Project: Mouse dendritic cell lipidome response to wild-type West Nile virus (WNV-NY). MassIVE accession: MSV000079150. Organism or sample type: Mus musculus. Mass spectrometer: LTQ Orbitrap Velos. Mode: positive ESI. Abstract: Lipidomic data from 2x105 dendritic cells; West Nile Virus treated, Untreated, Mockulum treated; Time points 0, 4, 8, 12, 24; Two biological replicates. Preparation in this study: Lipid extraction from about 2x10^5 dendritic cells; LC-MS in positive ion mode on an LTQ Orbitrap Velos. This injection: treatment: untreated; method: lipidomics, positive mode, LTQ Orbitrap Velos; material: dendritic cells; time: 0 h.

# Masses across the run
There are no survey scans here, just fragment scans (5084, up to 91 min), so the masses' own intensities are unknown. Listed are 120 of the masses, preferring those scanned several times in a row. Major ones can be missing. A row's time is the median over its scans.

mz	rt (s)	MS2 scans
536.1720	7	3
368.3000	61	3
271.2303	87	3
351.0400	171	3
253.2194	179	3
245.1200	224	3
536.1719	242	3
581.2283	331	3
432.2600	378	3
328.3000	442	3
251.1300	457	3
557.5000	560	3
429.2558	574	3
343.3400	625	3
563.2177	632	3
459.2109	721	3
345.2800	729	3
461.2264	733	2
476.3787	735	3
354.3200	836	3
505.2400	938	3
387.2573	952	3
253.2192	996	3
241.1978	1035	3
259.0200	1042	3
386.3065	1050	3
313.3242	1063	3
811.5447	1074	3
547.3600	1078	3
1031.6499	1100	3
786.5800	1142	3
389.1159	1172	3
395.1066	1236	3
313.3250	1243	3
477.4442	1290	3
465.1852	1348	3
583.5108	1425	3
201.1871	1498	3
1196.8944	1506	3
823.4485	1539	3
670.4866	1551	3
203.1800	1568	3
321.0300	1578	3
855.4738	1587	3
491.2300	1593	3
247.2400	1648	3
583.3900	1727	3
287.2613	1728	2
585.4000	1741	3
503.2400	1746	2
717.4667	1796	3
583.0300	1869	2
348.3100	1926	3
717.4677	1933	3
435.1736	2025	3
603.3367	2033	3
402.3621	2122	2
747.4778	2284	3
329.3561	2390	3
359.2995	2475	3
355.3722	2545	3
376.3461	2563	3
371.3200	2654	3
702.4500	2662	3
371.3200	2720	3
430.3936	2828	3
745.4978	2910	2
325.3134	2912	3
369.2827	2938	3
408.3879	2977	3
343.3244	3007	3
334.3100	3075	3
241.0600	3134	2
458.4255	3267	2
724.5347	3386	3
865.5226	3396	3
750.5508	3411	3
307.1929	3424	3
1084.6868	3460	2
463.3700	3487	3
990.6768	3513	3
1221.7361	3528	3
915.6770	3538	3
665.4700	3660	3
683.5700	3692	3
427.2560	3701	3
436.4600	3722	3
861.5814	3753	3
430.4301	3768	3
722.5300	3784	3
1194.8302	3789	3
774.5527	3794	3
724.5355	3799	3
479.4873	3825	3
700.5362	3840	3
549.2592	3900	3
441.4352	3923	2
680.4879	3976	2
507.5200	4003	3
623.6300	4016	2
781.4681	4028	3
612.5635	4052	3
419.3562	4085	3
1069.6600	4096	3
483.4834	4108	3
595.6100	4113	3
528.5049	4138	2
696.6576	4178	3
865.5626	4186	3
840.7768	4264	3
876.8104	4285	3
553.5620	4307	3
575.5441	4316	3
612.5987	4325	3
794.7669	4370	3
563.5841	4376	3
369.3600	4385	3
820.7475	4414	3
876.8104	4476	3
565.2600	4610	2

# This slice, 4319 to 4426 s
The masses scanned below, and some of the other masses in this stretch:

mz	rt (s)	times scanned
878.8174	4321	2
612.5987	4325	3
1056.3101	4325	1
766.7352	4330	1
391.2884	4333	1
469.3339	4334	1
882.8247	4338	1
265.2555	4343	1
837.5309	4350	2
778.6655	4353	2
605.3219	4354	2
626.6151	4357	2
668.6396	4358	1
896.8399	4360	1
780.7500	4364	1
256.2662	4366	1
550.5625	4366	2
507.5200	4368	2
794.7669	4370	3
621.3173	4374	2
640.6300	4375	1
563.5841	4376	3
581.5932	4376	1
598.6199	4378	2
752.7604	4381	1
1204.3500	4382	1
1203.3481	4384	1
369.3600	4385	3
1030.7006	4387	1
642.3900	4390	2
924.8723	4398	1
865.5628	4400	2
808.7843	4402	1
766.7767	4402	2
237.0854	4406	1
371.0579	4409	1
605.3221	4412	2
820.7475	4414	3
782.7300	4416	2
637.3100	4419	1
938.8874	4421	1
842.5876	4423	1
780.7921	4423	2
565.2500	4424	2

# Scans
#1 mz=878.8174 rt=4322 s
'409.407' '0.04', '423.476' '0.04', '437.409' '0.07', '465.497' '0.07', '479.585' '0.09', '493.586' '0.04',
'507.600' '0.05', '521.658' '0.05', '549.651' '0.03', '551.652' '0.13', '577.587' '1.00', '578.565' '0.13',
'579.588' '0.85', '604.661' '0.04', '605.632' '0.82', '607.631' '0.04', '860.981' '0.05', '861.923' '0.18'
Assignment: Ion formula C55H108NO6+; adduct and structure open. (p = 0.98). Class: Glycerolipids. A better scan would help confirm this.
Annotated peaks:
605.632 = C41H81O2+

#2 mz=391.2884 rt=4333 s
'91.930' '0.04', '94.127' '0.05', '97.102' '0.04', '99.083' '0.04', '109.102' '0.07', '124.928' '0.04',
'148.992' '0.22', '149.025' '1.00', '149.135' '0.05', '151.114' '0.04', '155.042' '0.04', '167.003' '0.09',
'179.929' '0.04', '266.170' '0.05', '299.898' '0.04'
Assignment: C24H39O4+; most likely C24H38O4 as [M+H]+. No structure assigned. (p = 0.85). Class: Benzene and substituted derivatives.
Annotated peaks:
97.102 = C7H13+
109.102 = C8H13+
149.025 = C8H5O3+
149.135 = C11H17+
Chance of each structure for C24H38O4 [M+H]+:
Di-n-2-propylpentylphthalate, CCCC(CCC)COC(=O)c1ccccc1C(=O)OCC(CCC)CCC: 0.06
Diisooctyl phthalate, CC(C)CCCCCOC(=O)c1ccccc1C(=O)OCCCCCC(C)C: 0.04
Dioctyl Phthalate, CCCCCCCCOC(=O)c1ccccc1C(=O)OCCCCCCCC: 0.04
not listed: 0.86

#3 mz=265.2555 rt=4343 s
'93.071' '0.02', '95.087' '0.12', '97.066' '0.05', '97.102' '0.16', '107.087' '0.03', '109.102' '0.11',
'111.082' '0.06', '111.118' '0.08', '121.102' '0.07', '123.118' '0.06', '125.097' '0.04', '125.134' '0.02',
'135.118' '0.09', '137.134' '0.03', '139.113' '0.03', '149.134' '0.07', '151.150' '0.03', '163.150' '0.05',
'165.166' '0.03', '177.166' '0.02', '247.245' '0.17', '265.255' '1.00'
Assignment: Ion formula C18H33O+; adduct and structure open. (p = 1.00). Class: Fatty Acyls.
Annotated peaks:
93.071 = C7H9+
95.087 = C7H11+
97.066 = C6H9O+
97.102 = C7H13+
107.087 = C8H11+
109.102 = C8H13+
111.082 = C7H11O+
111.118 = C8H15+
121.102 = C9H13+
123.118 = C9H15+
125.097 = C8H13O+
125.134 = C9H17+
135.118 = C10H15+
137.134 = C10H17+
139.113 = C9H15O+
149.134 = C11H17+
151.150 = C11H19+
163.150 = C12H19+
165.166 = C12H21+
177.166 = C13H21+ (loss of C5H12O)
247.245 = C18H31+ (loss of H2O)
265.255 = C18H33O+ (precursor)

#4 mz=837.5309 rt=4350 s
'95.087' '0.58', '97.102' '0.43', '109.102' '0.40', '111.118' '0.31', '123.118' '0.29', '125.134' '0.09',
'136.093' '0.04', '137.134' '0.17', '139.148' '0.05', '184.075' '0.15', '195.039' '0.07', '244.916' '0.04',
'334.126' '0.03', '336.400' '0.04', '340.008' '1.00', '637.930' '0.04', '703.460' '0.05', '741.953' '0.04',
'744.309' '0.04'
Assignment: Small ions: 125.134 C9H17+, 111.118 C8H15+, 97.102 C7H13+. Formula: undetermined. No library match.

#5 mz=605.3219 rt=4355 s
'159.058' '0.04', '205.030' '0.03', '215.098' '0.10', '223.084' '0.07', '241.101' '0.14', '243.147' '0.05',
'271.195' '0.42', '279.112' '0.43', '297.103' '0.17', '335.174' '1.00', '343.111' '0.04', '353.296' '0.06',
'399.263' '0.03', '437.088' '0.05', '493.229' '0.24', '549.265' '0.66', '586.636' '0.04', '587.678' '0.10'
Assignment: Likely Bis (2,4-di-tert-butylphenyl) pentaerythritol diphosphite, CC(C)(C)c1ccc(OP2OCC3(CO2)COP(Oc2ccc(C(C)(C)C)cc2C(C)(C)C)OC3)c(C(C)(C)C)c1 (C33H50O6P2, [M+H]+). (p = 0.73). Class: Benzene and substituted derivatives. A better scan would help confirm this.
Annotated peaks:
215.098 = C7H21O3P2+
241.101 = C12H18O3P+
279.112 = C8H25O6P2+
297.103 = C11H23O5P2+
493.229 = C26H39O5P2+
549.265 = C29H43O6P2+ (loss of C4H8)
Chance of each structure for C33H50O6P2 [M+H]+:
Bis (2,4-di-tert-butylphenyl) pentaerythritol diphosphite, CC(C)(C)c1ccc(OP2OCC3(CO2)COP(Oc2ccc(C(C)(C)C)cc2C(C)(C)C)OC3)c(C(C)(C)C)c1: 0.73
not listed: 0.27

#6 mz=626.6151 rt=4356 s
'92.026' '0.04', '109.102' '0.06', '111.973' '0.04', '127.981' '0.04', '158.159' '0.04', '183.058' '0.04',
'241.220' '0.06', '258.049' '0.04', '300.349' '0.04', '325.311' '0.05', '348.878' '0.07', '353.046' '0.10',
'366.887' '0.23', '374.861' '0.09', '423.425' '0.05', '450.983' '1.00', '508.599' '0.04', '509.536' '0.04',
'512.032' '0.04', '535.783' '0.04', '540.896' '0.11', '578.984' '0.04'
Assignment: Likely inorganic or metal-containing ion. (p = 0.80)

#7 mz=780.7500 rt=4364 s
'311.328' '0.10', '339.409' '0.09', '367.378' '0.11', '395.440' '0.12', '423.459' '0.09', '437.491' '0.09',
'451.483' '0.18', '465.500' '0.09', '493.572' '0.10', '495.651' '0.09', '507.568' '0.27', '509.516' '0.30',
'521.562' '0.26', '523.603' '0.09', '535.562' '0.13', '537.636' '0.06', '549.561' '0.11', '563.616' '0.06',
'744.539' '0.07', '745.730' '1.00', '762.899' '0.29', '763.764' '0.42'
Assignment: Best ion formula, uncertain: C49H98NO5+. A better scan would help confirm this.

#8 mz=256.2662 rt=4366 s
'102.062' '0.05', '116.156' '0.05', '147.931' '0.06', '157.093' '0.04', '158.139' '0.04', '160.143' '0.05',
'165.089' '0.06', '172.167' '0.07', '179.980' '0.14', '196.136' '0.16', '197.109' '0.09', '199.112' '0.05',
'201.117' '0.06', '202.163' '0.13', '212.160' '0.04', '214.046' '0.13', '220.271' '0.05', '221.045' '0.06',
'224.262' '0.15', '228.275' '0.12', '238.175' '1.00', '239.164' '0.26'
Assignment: Best ion formula, uncertain: C16H34NO+. A better scan would help confirm this. Much of the strong signal is not assigned to this ion.

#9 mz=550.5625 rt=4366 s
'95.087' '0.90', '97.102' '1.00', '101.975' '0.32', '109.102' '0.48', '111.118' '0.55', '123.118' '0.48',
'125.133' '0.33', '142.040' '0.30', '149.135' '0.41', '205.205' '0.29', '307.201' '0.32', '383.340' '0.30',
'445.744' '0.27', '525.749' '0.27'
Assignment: Best ion formula, uncertain: C36H72NO2+. (p = 0.76).
Annotated peaks:
95.087 = C7H11+
97.102 = C7H13+
109.102 = C8H13+
111.118 = C8H15+
123.118 = C9H15+
125.133 = C9H17+
149.135 = C11H17+
Chance of each structure for C36H68O2 [M+NH4]+:
1-O-(9Z)-octadecenyl (9Z)-octadecenoate, CCCCCCCCC=CCCCCCCCCOC(=O)CCCCCCCC=CCCCCCCCC: 0.13
not listed: 0.87

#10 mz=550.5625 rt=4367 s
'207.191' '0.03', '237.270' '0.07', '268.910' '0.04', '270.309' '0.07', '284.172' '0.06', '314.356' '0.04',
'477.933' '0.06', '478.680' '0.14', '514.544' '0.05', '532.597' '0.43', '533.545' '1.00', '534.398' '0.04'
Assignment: Best ion formula, uncertain: C36H72NO2+. A better scan would help confirm this.

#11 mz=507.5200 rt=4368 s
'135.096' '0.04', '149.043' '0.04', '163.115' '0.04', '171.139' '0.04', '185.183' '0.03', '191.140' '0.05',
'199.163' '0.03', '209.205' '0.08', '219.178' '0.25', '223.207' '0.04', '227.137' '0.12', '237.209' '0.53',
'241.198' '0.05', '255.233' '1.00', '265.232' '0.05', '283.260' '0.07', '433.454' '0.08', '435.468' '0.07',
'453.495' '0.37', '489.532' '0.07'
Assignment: Best ion formula, uncertain: C34H67O2+. A better scan would help confirm this.

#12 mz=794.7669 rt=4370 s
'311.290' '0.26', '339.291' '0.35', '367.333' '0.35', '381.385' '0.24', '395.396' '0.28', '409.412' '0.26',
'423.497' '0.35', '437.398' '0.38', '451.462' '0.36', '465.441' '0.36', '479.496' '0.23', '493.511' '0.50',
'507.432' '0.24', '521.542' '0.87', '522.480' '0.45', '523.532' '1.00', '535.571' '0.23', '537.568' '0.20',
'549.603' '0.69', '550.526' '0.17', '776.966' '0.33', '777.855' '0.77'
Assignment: Best ion formula, uncertain: C50H100NO5+.

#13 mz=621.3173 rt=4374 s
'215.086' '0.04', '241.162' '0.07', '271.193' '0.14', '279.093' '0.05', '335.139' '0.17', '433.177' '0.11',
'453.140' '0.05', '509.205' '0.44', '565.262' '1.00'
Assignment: Ion formula C33H51O7P2+; adduct and structure open. A better scan would help confirm this.

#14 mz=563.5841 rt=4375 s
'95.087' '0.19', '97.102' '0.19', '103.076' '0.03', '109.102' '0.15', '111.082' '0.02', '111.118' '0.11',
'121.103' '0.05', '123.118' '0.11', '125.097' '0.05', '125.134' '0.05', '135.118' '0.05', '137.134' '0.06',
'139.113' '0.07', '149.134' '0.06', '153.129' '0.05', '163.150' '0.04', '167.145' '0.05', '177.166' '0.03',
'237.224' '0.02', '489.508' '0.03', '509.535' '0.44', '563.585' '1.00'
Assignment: Small ions: 125.134 C9H17+, 111.118 C8H15+, 97.102 C7H13+. Candidate ion formulas, none certain: C38H75O2+ 0.41. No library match.

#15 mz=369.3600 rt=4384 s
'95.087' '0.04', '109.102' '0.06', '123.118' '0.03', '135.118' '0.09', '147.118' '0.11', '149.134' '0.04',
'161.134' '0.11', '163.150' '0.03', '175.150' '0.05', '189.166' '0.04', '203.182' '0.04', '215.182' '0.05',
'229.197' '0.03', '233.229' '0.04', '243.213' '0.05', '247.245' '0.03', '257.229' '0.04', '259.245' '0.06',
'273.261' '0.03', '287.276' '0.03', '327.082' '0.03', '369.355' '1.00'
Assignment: Formula: undetermined. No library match.

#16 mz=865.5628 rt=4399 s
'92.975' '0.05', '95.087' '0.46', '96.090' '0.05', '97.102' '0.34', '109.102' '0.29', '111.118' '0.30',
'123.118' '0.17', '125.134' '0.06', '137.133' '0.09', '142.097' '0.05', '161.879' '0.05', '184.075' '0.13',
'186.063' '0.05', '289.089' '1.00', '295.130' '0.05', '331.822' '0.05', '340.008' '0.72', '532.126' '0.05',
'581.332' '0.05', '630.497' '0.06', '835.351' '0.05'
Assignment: Small ions: 125.134 C9H17+, 111.118 C8H15+, 97.102 C7H13+. Formula: undetermined. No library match.

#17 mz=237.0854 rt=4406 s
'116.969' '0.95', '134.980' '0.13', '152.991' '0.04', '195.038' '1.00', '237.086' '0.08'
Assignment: Likely calcium adduct ion: CaC8H21O3S+. (p = 0.93)

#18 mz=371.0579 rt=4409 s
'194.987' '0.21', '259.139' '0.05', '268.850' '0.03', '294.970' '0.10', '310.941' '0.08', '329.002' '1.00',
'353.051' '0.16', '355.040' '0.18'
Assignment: Likely metal adduct ion. A better scan would help confirm this. (p = 0.74)

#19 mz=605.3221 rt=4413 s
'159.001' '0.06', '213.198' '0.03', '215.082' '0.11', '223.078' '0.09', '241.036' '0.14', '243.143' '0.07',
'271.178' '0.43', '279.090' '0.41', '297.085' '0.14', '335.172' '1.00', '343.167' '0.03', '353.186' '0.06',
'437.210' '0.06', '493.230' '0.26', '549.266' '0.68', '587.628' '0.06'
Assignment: Likely Bis (2,4-di-tert-butylphenyl) pentaerythritol diphosphite, CC(C)(C)c1ccc(OP2OCC3(CO2)COP(Oc2ccc(C(C)(C)C)cc2C(C)(C)C)OC3)c(C(C)(C)C)c1 (C33H50O6P2, [M+H]+). A better scan would help confirm this. (p = 0.73).
Annotated peaks:
223.078 = C15H11O2+
493.230 = C26H39O5P2+
Chance of each structure for C33H50O6P2 [M+H]+:
Bis (2,4-di-tert-butylphenyl) pentaerythritol diphosphite, CC(C)(C)c1ccc(OP2OCC3(CO2)COP(Oc2ccc(C(C)(C)C)cc2C(C)(C)C)OC3)c(C(C)(C)C)c1: 0.73
not listed: 0.27

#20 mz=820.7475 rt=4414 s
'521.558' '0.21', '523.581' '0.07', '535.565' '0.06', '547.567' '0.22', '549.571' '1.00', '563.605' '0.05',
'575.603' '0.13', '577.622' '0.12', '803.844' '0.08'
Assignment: Ion formula C51H98NO6+; adduct and structure open. (p = 0.98). Class: Glycerolipids. A better scan would help confirm this.
Annotated peaks:
523.581 = C36H75O+
549.571 = C37H73O2+

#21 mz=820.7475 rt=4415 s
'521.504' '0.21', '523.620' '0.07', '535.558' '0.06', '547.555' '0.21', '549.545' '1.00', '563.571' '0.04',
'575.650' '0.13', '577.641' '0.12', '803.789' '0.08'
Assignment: Ion formula C51H98NO6+; adduct and structure open. A better scan would help confirm this.

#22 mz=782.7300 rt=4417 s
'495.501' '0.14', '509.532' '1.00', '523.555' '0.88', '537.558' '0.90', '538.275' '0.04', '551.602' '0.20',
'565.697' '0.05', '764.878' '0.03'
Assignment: Best ion formula, uncertain: C48H96NO6+. (p = 0.77).
Annotated peaks:
509.532 = C34H69O2+
523.555 = C35H71O2+

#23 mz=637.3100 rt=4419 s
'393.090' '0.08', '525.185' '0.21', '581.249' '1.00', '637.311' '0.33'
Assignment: Precursor loses C4H8 to 581.249. Candidate ion formulas, none certain: C29H49O15+ 0.35. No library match.

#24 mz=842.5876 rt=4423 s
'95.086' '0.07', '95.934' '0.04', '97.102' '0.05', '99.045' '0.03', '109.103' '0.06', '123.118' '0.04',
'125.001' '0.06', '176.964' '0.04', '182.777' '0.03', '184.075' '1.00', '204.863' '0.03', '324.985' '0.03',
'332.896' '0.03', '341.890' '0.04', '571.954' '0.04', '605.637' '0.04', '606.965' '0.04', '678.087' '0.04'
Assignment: Small ions: 109.103 C8H13+, 97.102 C7H13+. Formula: undetermined. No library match.

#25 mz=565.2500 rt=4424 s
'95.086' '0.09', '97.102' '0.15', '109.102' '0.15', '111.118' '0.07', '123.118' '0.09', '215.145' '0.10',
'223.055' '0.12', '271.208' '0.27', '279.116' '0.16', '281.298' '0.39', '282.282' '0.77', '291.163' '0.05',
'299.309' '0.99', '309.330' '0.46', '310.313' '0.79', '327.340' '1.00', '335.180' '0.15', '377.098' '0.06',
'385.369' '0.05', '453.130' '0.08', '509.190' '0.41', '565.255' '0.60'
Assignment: Precursor loses C4H8 to 509.190. Small ions: 111.118 C8H15+, 97.102 C7H13+. Formula: undetermined. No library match.

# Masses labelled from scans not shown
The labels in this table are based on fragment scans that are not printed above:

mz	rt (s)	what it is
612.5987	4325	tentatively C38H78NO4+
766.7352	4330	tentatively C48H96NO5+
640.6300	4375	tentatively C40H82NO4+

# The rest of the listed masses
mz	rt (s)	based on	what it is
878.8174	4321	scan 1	probably C55H108NO6+
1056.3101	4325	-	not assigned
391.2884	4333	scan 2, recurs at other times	probably C24H38O4 [M+H]+ (perhaps background, or a peak's tail)
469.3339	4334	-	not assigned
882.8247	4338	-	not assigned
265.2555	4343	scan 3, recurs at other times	C18H33O+ (perhaps background, or a peak's tail)
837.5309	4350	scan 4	not assigned
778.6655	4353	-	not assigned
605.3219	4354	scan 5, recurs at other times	likely Bis (2,4-di-tert-butylphenyl) pentaerythritol diphosphite, C33H50O6P2 [M+H]+, usually a lab contaminant (perhaps background, or a peak's tail)
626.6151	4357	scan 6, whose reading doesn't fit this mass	not assigned
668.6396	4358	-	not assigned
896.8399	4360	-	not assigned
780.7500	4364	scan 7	tentatively C49H98NO5+
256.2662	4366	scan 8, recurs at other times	tentatively C16H34NO+ (the spectrum may be mixed) (perhaps background, or a peak's tail)
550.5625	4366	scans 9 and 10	tentatively C36H72NO2+
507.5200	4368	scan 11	tentatively C34H67O2+
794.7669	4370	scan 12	tentatively C50H100NO5+
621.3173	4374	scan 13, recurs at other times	probably C33H51O7P2+ (perhaps background, or a peak's tail)
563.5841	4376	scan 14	not assigned
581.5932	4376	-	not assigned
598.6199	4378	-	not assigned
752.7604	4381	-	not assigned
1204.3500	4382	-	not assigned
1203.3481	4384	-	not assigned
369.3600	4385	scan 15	not assigned
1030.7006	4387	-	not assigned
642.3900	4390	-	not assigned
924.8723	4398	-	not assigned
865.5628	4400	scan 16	not assigned
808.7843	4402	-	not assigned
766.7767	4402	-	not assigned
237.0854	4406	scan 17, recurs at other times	probably a calcium adduct ion (perhaps background, or a peak's tail)
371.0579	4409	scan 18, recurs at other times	probably a metal adduct ion (perhaps background, or a peak's tail)
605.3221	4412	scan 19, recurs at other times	likely Bis (2,4-di-tert-butylphenyl) pentaerythritol diphosphite, C33H50O6P2 [M+H]+, usually a lab contaminant (perhaps background, or a peak's tail)
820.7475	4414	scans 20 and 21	probably C51H98NO6+
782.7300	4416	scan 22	tentatively C48H96NO6+
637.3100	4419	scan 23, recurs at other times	not assigned (perhaps background, or a peak's tail)
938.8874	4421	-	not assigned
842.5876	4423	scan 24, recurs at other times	not assigned (perhaps background, or a peak's tail)
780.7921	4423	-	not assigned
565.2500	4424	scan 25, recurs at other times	not assigned (perhaps background, or a peak's tail)